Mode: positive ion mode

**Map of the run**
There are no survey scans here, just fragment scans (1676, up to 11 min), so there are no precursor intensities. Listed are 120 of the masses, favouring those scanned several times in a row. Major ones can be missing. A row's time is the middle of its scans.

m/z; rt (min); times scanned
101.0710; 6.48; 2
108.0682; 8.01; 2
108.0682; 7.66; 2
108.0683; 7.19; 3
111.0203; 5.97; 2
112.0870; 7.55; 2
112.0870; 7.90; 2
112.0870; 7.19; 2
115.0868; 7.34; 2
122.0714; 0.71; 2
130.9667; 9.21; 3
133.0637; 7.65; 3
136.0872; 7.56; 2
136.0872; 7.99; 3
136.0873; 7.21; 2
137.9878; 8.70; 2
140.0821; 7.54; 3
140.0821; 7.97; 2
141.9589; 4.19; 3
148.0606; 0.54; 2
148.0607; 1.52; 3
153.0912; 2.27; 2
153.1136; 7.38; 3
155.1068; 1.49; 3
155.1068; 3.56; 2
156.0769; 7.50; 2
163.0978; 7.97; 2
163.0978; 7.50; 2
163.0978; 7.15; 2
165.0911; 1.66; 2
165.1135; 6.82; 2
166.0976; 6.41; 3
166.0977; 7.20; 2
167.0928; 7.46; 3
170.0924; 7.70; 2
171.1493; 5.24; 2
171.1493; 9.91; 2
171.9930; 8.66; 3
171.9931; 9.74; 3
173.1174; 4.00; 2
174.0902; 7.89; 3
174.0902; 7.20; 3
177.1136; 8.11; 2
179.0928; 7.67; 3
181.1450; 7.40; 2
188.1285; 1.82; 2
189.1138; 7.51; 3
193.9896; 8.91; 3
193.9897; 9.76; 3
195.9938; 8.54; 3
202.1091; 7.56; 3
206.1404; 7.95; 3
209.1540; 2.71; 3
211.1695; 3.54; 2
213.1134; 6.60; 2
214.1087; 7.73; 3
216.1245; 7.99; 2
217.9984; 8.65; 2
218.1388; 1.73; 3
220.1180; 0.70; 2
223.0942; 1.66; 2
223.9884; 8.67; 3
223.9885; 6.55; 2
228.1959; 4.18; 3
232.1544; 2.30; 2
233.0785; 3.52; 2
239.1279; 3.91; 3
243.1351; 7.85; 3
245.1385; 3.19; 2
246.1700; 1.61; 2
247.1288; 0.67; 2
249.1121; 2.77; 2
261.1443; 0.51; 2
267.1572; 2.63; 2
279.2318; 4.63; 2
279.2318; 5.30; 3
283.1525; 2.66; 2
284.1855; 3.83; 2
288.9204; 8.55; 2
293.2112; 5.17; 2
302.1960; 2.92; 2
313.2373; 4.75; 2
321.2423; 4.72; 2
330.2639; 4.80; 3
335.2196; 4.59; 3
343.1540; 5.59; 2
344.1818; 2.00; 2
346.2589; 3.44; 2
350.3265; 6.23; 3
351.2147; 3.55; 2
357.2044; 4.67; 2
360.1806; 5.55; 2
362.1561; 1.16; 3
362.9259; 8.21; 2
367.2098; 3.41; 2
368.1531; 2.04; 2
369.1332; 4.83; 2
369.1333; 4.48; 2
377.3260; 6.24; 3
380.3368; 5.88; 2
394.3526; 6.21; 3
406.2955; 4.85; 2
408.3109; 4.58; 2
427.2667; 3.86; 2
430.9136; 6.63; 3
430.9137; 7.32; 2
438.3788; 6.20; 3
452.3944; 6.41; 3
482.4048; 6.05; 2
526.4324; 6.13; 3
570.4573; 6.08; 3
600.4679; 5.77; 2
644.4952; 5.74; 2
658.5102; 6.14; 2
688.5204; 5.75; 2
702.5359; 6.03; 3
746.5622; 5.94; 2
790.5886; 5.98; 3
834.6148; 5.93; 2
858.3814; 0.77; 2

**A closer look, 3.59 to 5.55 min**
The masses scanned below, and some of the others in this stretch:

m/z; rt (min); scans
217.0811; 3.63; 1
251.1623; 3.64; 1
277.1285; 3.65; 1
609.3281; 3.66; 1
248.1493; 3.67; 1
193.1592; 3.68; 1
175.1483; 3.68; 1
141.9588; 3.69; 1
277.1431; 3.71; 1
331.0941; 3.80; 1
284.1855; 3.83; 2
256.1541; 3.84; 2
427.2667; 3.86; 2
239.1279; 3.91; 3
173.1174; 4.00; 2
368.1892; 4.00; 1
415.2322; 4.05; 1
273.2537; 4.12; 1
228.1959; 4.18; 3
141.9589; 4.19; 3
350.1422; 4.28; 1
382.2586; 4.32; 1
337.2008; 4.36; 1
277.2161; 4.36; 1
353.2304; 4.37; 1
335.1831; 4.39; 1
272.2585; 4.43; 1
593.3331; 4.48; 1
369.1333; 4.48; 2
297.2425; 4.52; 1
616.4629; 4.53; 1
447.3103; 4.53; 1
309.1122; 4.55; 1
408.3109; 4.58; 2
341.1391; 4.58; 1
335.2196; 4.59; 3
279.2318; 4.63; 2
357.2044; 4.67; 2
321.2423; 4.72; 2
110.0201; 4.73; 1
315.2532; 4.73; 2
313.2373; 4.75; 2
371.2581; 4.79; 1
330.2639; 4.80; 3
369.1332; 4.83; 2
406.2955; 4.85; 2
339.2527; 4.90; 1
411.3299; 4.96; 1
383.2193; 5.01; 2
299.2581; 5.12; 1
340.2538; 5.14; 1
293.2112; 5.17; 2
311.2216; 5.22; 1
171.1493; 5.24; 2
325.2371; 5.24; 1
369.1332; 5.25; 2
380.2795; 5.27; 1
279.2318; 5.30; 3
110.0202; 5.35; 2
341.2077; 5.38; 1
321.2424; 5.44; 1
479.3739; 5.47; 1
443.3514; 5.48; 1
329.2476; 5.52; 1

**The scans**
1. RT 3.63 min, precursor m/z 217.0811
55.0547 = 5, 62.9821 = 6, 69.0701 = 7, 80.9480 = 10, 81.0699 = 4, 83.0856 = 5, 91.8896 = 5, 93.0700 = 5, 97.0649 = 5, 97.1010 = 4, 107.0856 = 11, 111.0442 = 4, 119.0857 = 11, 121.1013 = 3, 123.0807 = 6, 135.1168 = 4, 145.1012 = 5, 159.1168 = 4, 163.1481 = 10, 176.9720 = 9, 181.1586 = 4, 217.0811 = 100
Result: Small ions: 111.0442 C6H7O2+, 55.0547 C4H7+. Formula: undetermined. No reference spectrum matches.

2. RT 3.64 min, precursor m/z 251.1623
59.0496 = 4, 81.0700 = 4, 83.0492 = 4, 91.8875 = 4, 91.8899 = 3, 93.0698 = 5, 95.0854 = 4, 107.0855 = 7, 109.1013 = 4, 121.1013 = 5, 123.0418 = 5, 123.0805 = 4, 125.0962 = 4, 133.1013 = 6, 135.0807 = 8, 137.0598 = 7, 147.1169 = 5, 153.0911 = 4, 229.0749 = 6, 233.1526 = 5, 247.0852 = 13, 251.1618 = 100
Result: Tentative composition C13H24NaO3+.
Annotated peaks:
251.1618 precursor
153.0911 C9H13O2+
147.1169 C11H15+
135.0807 C9H11O+
133.1013 C10H13+
125.0962 C8H13O+ loss of C5H11NaO2
123.0805 C8H11O+
123.0418 C5H8NaO2+ loss of C8H16O
121.1013 C9H13+
109.1013 C8H13+ loss of C5H11NaO3
107.0855 C8H11+
95.0854 C7H11+ loss of C6H13NaO3
93.0698 C7H9+
83.0492 C5H7O+ loss of C8H17NaO2
81.0700 C6H9+ loss of C7H15NaO3
59.0496 C3H7O+ loss of C10H17NaO2

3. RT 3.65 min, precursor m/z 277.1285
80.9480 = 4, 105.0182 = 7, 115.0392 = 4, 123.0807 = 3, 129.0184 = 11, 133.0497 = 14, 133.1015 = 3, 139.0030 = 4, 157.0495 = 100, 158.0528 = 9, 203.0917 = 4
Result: [M+H]+ of C12H20O7: Triethyl citrate, CCOC(=O)CC(O)(CC(=O)OCC)C(=O)OCC. Class: Carboxylic acids and derivatives.
Possible structures for C12H20O7 [M+H]+ (probability):
Triethyl citrate, CCOC(=O)CC(O)(CC(=O)OCC)C(=O)OCC, p=0.91
none of these, p=0.09
Annotated peaks:
203.0917 C9H15O5+ loss of C3H6O2
157.0495 C7H9O4+ loss of C5H12O3
133.0497 C5H9O4+ loss of C7H12O3
129.0184 C5H5O4+ loss of C7H16O3
105.0182 C3H5O4+ loss of C9H16O3

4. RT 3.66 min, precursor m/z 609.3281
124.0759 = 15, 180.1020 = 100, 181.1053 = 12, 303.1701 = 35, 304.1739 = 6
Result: Tentative composition C33H45N4O7+. Class: Tetrapyrroles and derivatives.
Annotated peaks:
303.1701 C17H23N2O3+
180.1020 C10H14NO2+
124.0759 C7H10NO+

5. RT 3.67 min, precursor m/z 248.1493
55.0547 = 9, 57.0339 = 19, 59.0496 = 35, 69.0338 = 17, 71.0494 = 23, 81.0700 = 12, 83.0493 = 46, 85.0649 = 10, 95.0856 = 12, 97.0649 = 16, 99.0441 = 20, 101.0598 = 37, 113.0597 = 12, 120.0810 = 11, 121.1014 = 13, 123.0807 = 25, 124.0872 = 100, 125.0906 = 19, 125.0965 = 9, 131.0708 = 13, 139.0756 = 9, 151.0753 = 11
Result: C11H22NO5+; most likely C11H18O5 as [M+NH4]+. No structure assigned.
Annotated peaks:
151.0753 C9H11O2+
139.0756 C8H11O2+
131.0708 C6H11O3+ loss of C5H11NO2
125.0965 C8H13O+ loss of C3H9NO4
123.0807 C8H11O+
121.1014 C9H13+
113.0597 C6H9O2+ loss of C5H13NO3
101.0598 C5H9O2+ loss of C6H13NO3
99.0441 C5H7O2+ loss of C6H15NO3
97.0649 C6H9O+ loss of C5H13NO4
95.0856 C7H11+ loss of C4H11NO5
85.0649 C5H9O+ loss of C6H13NO4
83.0493 C5H7O+ loss of C6H15NO4
81.0700 C6H9+ loss of C5H13NO5
71.0494 C4H7O+ loss of C7H15NO4
69.0338 C4H5O+ loss of C7H17NO4
59.0496 C3H7O+ loss of C8H15NO4
57.0339 C3H5O+ loss of C8H17NO4
55.0547 C4H7+ loss of C7H15NO5

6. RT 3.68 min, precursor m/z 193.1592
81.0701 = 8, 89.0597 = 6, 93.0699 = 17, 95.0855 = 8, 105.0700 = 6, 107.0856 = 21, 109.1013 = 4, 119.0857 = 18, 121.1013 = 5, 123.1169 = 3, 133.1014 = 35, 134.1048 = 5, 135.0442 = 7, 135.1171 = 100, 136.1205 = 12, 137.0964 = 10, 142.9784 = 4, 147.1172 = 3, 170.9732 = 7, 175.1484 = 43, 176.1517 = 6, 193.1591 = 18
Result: C13H21O+; most likely C13H20O as [M+H]+. No structure assigned.
Possible structures for C13H20O [M+H]+ (probability):
Ionone, CC(=O)C=CC1C(C)=CCCC1(C)C, p=0.10
1-(3-methyl-6-prop-1-en-2-ylcyclohex-2-en-1-yl)propan-2-one, C=C(C)C1CCC(C)=CC1CC(C)=O, p=0.05
pseudoionone, CC(=O)C=CC=C(C)CCC=C(C)C, p=0.04
none of these, p=0.81
Annotated peaks:
193.1591 precursor
175.1484 C13H19+ loss of H2O
137.0964 C9H13O+ loss of C4H8
135.1171 C10H15+ loss of C3H6O
133.1014 C10H13+ loss of C3H8O
121.1013 C9H13+ loss of C4H8O
119.0857 C9H11+ loss of C4H10O
107.0856 C8H11+ loss of C5H10O
105.0700 C8H9+ loss of C5H12O
95.0855 C7H11+ loss of C6H10O
93.0699 C7H9+ loss of C6H12O
81.0701 C6H9+ loss of C7H12O

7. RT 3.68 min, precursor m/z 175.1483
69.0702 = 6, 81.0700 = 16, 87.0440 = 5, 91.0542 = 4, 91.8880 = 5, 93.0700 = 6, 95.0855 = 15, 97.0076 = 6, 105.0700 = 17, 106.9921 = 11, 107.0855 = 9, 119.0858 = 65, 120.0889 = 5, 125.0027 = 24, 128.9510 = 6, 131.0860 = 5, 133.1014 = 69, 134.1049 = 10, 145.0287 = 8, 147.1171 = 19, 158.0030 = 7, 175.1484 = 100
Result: Comes out with scan 6, and together they fit one molecule, C13H20O, as [M+H]+ there and [M+H-H2O]+ here. The ion is then C13H19+.
Annotated peaks:
175.1484 precursor
147.1171 C11H15+ loss of C2H4
133.1014 C10H13+ loss of C3H6
131.0860 C10H11+ loss of C3H8
119.0858 C9H11+ loss of C4H8
107.0855 C8H11+ loss of C5H8
105.0700 C8H9+ loss of C5H10
95.0855 C7H11+ loss of C6H8
93.0700 C7H9+ loss of C6H10
91.0542 C7H7+ loss of C6H12
81.0700 C6H9+ loss of C7H10
69.0702 C5H9+ loss of C8H10

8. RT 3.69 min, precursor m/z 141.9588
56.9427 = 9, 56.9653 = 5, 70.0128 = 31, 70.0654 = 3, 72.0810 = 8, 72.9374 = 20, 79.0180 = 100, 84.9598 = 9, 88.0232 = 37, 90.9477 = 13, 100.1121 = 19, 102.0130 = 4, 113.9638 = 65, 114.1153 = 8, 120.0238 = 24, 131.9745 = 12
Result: Likely iron adduct ion: FeC3H4NO2+.

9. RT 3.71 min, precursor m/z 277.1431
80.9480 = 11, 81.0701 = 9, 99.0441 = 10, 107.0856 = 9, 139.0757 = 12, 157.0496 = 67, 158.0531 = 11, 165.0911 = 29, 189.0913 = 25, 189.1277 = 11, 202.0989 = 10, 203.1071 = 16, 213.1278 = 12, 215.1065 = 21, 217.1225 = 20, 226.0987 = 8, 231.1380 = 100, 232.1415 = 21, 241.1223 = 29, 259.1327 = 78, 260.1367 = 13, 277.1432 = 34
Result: C16H21O4+; most likely C16H20O4 as [M+H]+. No structure assigned.
Possible structures for C16H20O4 [M+H]+ (probability):
CC1=C(C)C(=O)C(CCC2(C)CCC(=O)O2)=C(C)C1=O, p=0.08
CC(=CCC1=C(C)C(=O)C(C)=C(C)C1=O)CCC(=O)O, p=0.08
none of these, p=0.84
Annotated peaks:
277.1432 precursor
259.1327 C16H19O3+ loss of H2O
241.1223 C16H17O2+ loss of 2 H2O
231.1380 C15H19O2+ loss of CH2O2
217.1225 C14H17O2+ loss of C2H4O2
215.1065 C14H15O2+ loss of C2H6O2
213.1278 C15H17O+ loss of CH2O2 + H2O
203.1071 C13H15O2+ loss of C3H6O2
189.1277 C13H17O+ loss of C3H4O3
189.0913 C12H13O2+ loss of C4H8O2
165.0911 C10H13O2+ loss of C6H8O2
157.0496 C7H9O4+ loss of C9H12
139.0757 C8H11O2+ loss of C8H10O2
107.0856 C8H11+ loss of C8H10O4
99.0441 C5H7O2+ loss of C11H14O2
81.0701 C6H9+ loss of C10H12O4

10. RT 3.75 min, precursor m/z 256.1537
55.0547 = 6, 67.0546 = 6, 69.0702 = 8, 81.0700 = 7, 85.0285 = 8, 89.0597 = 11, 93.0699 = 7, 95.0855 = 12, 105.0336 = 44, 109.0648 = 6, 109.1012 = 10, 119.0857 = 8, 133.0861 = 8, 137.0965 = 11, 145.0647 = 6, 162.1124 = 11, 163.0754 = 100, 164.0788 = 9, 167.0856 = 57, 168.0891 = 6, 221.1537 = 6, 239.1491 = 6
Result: Formula candidates: C13H22NO4+, score 0.56. Assuming C13H22NO4+: fragments: 167.0856 C13H11+, 163.0754 C10H11O2+, 162.1124 C7H16NO3+, 145.0647 C10H9O+, 137.0965 C9H13O+, 133.0861 C6H13O3+, 119.0857 C9H11+, 109.1012 C8H13+, 109.0648 C7H9O+, 105.0336 C7H5O+, 95.0855 C7H11+, 93.0699 C7H9+, 89.0597 C4H9O2+, 85.0285 C4H5O2+, 81.0700 C6H9+, 69.0702 C5H9+, 67.0546 C5H7+, 55.0547 C4H7+. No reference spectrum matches.

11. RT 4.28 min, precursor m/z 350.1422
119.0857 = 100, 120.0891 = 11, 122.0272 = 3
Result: Small ions: 119.0857 C9H11+. Formula candidates: C18H24NO4S+, score 0.58. The first would be C18H23NO4S as [M+H]+. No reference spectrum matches.

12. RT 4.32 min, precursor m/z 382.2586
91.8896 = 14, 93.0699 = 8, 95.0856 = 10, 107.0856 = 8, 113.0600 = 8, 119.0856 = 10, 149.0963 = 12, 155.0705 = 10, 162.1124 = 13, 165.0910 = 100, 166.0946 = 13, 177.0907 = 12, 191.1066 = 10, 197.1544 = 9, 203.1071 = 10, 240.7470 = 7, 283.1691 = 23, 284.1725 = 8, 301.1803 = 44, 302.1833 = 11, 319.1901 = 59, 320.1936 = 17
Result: C21H36NO5+; most likely C21H32O5 as [M+NH4]+. No structure assigned.
Annotated peaks:
319.1901 C19H27O4+
301.1803 C19H25O3+
283.1691 C19H23O2+
203.1071 C13H15O2+
197.1544 C12H21O2+ loss of C9H15NO3
191.1066 C12H15O2+ loss of C9H21NO3
177.0907 C11H13O2+
165.0910 C10H13O2+
162.1124 C7H16NO3+
155.0705 C8H11O3+
149.0963 C10H13O+
119.0856 C9H11+
113.0600 C6H9O2+
107.0856 C8H11+
95.0856 C7H11+
93.0699 C7H9+

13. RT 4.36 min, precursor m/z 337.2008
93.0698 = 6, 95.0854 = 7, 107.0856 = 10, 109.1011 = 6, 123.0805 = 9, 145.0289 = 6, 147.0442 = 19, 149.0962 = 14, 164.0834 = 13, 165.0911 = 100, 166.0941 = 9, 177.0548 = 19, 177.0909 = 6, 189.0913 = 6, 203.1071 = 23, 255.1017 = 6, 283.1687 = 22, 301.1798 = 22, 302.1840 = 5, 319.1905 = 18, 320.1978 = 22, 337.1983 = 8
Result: The ion is C19H29O5+.
Annotated peaks:
337.1983 precursor
320.1978 C19H28O4+•
319.1905 C19H27O4+ loss of H2O
301.1798 C19H25O3+ loss of 2 H2O
283.1687 C19H23O2+ loss of 3 H2O
203.1071 C13H15O2+ loss of C6H14O3
189.0913 C12H13O2+ loss of C7H16O3
177.0909 C11H13O2+ loss of C8H16O3
177.0548 C10H9O3+ loss of C9H20O2
165.0911 C10H13O2+ loss of C9H16O3
164.0834 C10H12O2+•
149.0962 C10H13O+ loss of C9H16O4
147.0442 C9H7O2+ loss of C10H22O3
145.0289 C9H5O2+
123.0805 C8H11O+
109.1011 C8H13+
107.0856 C8H11+
95.0854 C7H11+
93.0698 C7H9+

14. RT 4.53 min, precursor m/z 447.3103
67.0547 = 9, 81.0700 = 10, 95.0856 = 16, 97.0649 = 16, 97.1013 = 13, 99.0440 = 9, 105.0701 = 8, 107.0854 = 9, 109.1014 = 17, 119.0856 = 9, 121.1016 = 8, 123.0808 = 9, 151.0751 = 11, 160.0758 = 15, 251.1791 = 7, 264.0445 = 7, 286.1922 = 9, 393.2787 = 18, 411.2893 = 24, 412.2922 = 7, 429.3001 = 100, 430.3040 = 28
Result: The ion is C27H43O5+.
Annotated peaks:
429.3001 C27H41O4+ loss of H2O
411.2893 C27H39O3+ loss of 2 H2O
393.2787 C27H37O2+ loss of 3 H2O
151.0751 C9H11O2+
123.0808 C8H11O+
121.1016 C9H13+
119.0856 C9H11+
109.1014 C8H13+
107.0854 C8H11+
105.0701 C8H9+
99.0440 C5H7O2+
97.1013 C7H13+
97.0649 C6H9O+
95.0856 C7H11+
81.0700 C6H9+
67.0547 C5H7+

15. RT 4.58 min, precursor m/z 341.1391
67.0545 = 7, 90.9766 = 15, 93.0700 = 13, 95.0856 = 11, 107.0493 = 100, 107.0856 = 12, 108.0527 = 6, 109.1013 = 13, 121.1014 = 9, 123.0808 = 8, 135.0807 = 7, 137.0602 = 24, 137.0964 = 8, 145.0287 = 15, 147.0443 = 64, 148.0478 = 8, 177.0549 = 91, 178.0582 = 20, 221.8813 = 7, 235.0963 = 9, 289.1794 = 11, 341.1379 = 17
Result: C20H21O5+; most likely C20H20O5 as [M+H]+. No structure assigned. Class: Diarylheptanoids.
Possible structures for C20H20O5 [M+H]+ (probability):
COc1cc(C=CC(=O)CC(=O)CCc2ccc(O)cc2)ccc1O, p=0.53
none of these, p=0.47
Annotated peaks:
341.1379 precursor
235.0963 C13H15O4+ loss of C7H6O
177.0549 C10H9O3+ loss of C10H12O2
147.0443 C9H7O2+ loss of C11H14O3
145.0287 C9H5O2+ loss of C11H16O3
137.0964 C9H13O+
137.0602 C8H9O2+
135.0807 C9H11O+
123.0808 C8H11O+
121.1014 C9H13+
109.1013 C8H13+
107.0856 C8H11+
107.0493 C7H7O+
95.0856 C7H11+
93.0700 C7H9+
67.0545 C5H7+

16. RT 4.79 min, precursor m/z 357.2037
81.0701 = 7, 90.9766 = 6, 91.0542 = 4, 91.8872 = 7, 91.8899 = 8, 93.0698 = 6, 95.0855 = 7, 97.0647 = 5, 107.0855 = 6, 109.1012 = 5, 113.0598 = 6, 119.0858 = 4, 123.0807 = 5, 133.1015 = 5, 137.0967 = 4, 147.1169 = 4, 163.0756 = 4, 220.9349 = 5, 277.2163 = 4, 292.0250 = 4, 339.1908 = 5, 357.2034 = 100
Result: C20H30NaO4+; most likely C20H30O4 as [M+Na]+. No structure assigned.
Annotated peaks:
357.2034 precursor
277.2163 C18H29O2+ loss of C2HNaO2
163.0756 C10H11O2+ loss of C10H19NaO2
147.1169 C11H15+
137.0967 C9H13O+
133.1015 C10H13+
123.0807 C8H11O+
119.0858 C9H11+
113.0598 C6H9O2+
109.1012 C8H13+
107.0855 C8H11+
97.0647 C6H9O+
95.0855 C7H11+
93.0698 C7H9+
91.0542 C7H7+
81.0701 C6H9+

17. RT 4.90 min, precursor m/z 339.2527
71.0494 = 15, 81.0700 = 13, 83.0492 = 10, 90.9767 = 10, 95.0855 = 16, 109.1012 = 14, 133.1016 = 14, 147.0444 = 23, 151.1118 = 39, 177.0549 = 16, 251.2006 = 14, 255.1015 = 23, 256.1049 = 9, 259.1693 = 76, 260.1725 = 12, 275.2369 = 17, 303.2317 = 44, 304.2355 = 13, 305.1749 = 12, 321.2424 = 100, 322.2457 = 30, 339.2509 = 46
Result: C20H35O4+; most likely C20H34O4 as [M+H]+. No structure assigned.
Annotated peaks:
339.2509 precursor
321.2424 C20H33O3+ loss of H2O
303.2317 C20H31O2+ loss of 2 H2O
275.2369 C19H31O+ loss of CH2O2 + H2O
259.1693 C17H23O2+
251.2006 C16H27O2+ loss of C4H8O2
151.1118 C10H15O+ loss of C10H20O3
147.0444 C9H7O2+
133.1016 C10H13+
109.1012 C8H13+
95.0855 C7H11+
83.0492 C5H7O+
81.0700 C6H9+
71.0494 C4H7O+

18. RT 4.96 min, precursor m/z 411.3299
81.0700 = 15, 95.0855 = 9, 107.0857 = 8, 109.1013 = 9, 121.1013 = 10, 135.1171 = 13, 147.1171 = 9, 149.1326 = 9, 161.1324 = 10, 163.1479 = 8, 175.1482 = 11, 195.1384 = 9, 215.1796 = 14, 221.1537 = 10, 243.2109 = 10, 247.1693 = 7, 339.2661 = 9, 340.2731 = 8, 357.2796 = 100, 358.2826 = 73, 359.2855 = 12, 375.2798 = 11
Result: [M+NH4]+ of C24H40O4; probably Deoxycholic acid, CC(CCC(=O)O)C1CCC2C3CCC4CC(O)CCC4(C)C3CC(O)C12C or a near isomer. Class: Steroids and steroid derivatives. The selected precursor is its M+1 isotope peak.

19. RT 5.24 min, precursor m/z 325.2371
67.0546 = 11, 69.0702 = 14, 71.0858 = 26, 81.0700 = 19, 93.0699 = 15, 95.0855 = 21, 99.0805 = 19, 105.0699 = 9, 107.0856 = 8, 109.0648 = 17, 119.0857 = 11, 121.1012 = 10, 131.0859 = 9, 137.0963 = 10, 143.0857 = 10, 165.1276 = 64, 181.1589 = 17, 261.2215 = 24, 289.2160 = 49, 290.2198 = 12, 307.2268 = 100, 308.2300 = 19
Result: C19H33O4+; most likely C19H32O4 as [M+H]+. No structure assigned.
Annotated peaks:
307.2268 C19H31O3+ loss of H2O
289.2160 C19H29O2+ loss of 2 H2O
261.2215 C18H29O+ loss of CH2O2 + H2O
181.1589 C12H21O+ loss of C7H12O3
165.1276 C11H17O+ loss of C8H16O3
143.0857 C11H11+
137.0963 C9H13O+ loss of C10H20O3
131.0859 C10H11+
121.1012 C9H13+
119.0857 C9H11+
109.0648 C7H9O+
107.0856 C8H11+
105.0699 C8H9+
99.0805 C6H11O+
95.0855 C7H11+
93.0699 C7H9+
81.0700 C6H9+
71.0858 C5H11+
69.0702 C5H9+
67.0546 C5H7+

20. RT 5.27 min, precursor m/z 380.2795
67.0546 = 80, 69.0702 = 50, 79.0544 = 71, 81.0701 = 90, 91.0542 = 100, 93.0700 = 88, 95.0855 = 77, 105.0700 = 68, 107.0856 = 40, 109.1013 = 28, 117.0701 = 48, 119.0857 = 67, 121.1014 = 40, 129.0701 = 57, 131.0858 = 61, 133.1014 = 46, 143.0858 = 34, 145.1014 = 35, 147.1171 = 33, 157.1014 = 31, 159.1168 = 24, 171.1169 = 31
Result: The ion is C22H38NO4+.
Annotated peaks:
171.1169 C13H15+
159.1168 C12H15+
157.1014 C12H13+
147.1171 C11H15+
145.1014 C11H13+
143.0858 C11H11+
133.1014 C10H13+
131.0858 C10H11+
129.0701 C10H9+
121.1014 C9H13+
119.0857 C9H11+
117.0701 C9H9+
109.1013 C8H13+
107.0856 C8H11+
105.0700 C8H9+
95.0855 C7H11+
93.0700 C7H9+
91.0542 C7H7+
81.0701 C6H9+
79.0544 C6H7+
69.0702 C5H9+
67.0546 C5H7+

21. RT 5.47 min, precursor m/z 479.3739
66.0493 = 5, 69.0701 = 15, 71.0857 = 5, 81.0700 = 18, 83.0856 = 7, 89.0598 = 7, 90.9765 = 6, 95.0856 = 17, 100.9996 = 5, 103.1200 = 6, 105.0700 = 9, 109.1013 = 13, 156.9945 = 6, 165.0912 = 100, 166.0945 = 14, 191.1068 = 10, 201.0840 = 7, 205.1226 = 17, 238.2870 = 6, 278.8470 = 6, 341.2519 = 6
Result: C29H51O5+; most likely C29H50O5 as [M+H]+. No structure assigned. Class: Prenol lipids.
Annotated peaks:
205.1226 C13H17O2+
191.1068 C12H15O2+
165.0912 C10H13O2+
109.1013 C8H13+
105.0700 C8H9+
95.0856 C7H11+
83.0856 C6H11+
81.0700 C6H9+
71.0857 C5H11+
69.0701 C5H9+

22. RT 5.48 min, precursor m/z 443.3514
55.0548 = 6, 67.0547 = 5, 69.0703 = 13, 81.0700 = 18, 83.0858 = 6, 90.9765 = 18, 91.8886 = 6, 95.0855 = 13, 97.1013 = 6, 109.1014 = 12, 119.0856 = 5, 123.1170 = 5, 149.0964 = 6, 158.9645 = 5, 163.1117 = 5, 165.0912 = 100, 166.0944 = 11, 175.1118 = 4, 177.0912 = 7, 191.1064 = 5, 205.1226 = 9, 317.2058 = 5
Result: Comes out with scan 21, and the two masses fit one molecule, C29H50O5, as [M+H]+ there and [M+H-2H2O]+ here. So this ion is probably C29H47O3+.
Possible structures (probability):
13'-carboxy-alpha-tocopherol, Cc1c(C)c2c(c(C)c1O)CCC(C)(CCCC(C)CCCC(C)CCCC(C)C(=O)O)O2 as [M+H-H2O]+, p=0.17
CC(C)=CCCC(C)=CCCC(C)=CCCC(C)(O)CCc1c(C)c(O)c(C)c(C)c1O as [M+H]+, p=0.06
CC(C=O)=CCCC(C)CCCC(C)CCCC1(C)CCc2c(C)c(O)c(C)c(C)c2O1 as [M+H]+ (in silico), p=0.04
none of these, p=0.73
Annotated peaks:
205.1226 C13H17O2+
191.1064 C12H15O2+
177.0912 C11H13O2+
175.1118 C12H15O+
165.0912 C10H13O2+
163.1117 C11H15O+
149.0964 C10H13O+
123.1170 C9H15+
119.0856 C9H11+
109.1014 C8H13+
97.1013 C7H13+
95.0855 C7H11+
83.0858 C6H11+
81.0700 C6H9+
69.0703 C5H9+
67.0547 C5H7+
55.0548 C4H7+

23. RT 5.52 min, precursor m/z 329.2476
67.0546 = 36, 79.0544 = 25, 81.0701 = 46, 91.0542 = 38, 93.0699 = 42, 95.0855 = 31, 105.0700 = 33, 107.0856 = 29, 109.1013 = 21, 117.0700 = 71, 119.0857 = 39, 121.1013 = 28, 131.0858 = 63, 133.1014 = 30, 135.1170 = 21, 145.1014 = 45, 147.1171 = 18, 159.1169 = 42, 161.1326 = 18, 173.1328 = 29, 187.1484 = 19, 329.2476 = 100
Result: Probably FA 22:5;O, C22H34O3, as [M+H-H2O]+.
Annotated peaks:
329.2476 precursor
187.1484 C14H19+ loss of C8H14O2
173.1328 C13H17+ loss of C9H16O2
161.1326 C12H17+ loss of C10H16O2
159.1169 C12H15+ loss of C10H18O2
147.1171 C11H15+ loss of C11H18O2
145.1014 C11H13+ loss of C11H20O2
135.1170 C10H15+ loss of C12H18O2
133.1014 C10H13+ loss of C12H20O2
131.0858 C10H11+ loss of C12H22O2
121.1013 C9H13+
119.0857 C9H11+
117.0700 C9H9+
109.1013 C8H13+
107.0856 C8H11+
105.0700 C8H9+
95.0855 C7H11+
93.0699 C7H9+
91.0542 C7H7+
81.0701 C6H9+
79.0544 C6H7+
67.0546 C5H7+

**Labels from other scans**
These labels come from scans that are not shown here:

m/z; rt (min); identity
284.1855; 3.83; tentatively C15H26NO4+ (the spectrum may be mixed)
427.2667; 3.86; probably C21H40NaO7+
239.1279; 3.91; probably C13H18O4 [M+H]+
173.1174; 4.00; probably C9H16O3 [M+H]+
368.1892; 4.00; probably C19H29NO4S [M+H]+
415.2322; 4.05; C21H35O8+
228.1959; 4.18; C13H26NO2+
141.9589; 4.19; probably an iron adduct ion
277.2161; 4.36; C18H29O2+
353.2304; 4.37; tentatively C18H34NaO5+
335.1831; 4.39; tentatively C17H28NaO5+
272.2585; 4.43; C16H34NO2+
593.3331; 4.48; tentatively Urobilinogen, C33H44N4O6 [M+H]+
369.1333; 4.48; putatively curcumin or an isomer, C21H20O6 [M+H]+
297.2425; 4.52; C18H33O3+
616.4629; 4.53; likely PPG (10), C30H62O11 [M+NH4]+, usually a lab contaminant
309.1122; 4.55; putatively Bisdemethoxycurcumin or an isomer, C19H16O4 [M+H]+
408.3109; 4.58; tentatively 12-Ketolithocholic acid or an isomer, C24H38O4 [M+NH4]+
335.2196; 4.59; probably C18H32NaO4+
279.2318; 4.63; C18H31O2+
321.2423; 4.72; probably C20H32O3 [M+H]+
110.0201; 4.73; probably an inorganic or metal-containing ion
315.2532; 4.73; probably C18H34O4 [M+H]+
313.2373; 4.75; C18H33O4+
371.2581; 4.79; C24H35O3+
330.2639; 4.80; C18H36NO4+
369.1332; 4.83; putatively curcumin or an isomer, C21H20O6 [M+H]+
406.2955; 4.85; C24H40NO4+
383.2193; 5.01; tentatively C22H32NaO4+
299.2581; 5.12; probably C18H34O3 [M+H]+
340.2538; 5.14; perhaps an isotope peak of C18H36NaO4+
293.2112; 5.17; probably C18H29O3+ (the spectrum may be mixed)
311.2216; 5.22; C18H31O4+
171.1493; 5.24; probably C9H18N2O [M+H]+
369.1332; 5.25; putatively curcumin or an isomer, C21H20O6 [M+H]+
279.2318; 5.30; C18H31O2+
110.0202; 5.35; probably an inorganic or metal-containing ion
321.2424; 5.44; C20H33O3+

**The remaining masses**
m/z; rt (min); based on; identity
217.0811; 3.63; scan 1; no label
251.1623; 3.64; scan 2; tentatively C13H24NaO3+
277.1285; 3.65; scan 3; Triethyl citrate, C12H20O7 [M+H]+, usually a lab contaminant
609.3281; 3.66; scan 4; tentatively C33H45N4O7+
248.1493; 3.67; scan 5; probably C11H18O5 [M+NH4]+
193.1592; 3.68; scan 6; probably C13H20O [M+H]+
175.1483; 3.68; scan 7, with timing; probably [M+H-H2O]+ of the molecule that gives 193.1592 (C13H20O)
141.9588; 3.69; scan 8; probably an iron adduct ion
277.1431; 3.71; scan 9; probably C16H20O4 [M+H]+
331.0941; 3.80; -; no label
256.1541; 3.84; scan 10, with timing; probably [M+NH4]+ of the molecule that gives 239.1279 (C13H18O4)
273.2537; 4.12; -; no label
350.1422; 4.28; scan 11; no label
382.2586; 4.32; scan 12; probably C21H32O5 [M+NH4]+
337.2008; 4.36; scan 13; C19H29O5+
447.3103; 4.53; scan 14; C27H43O5+
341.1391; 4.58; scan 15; probably C20H20O5 [M+H]+
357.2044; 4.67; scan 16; probably C20H30O4 [M+Na]+
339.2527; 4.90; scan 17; probably C20H34O4 [M+H]+
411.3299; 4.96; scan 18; perhaps an isotope peak of C24H44NO4+
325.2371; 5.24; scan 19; probably C19H32O4 [M+H]+
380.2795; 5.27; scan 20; C22H38NO4+
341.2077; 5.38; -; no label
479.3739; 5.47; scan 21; probably C29H50O5 [M+H]+
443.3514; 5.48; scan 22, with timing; probably [M+H-2H2O]+ of the molecule that gives 479.3739 (C29H50O5)
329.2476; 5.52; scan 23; likely FA 22:5;O, C22H34O3 [M+H-H2O]+

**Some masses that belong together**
- At 3.68 min, 2 masses probably come from one molecule, C13H20O: 193.1592 [M+H]+ and 175.1483 [M+H-H2O]+.
- At 3.91 min, 2 masses probably come from one molecule, C13H18O4: 239.1279 [M+H]+ and 256.1541 [M+NH4]+.
- At 5.47 min, 2 masses probably come from one molecule, C29H50O5: 479.3739 [M+H]+ and 443.3514 [M+H-2H2O]+.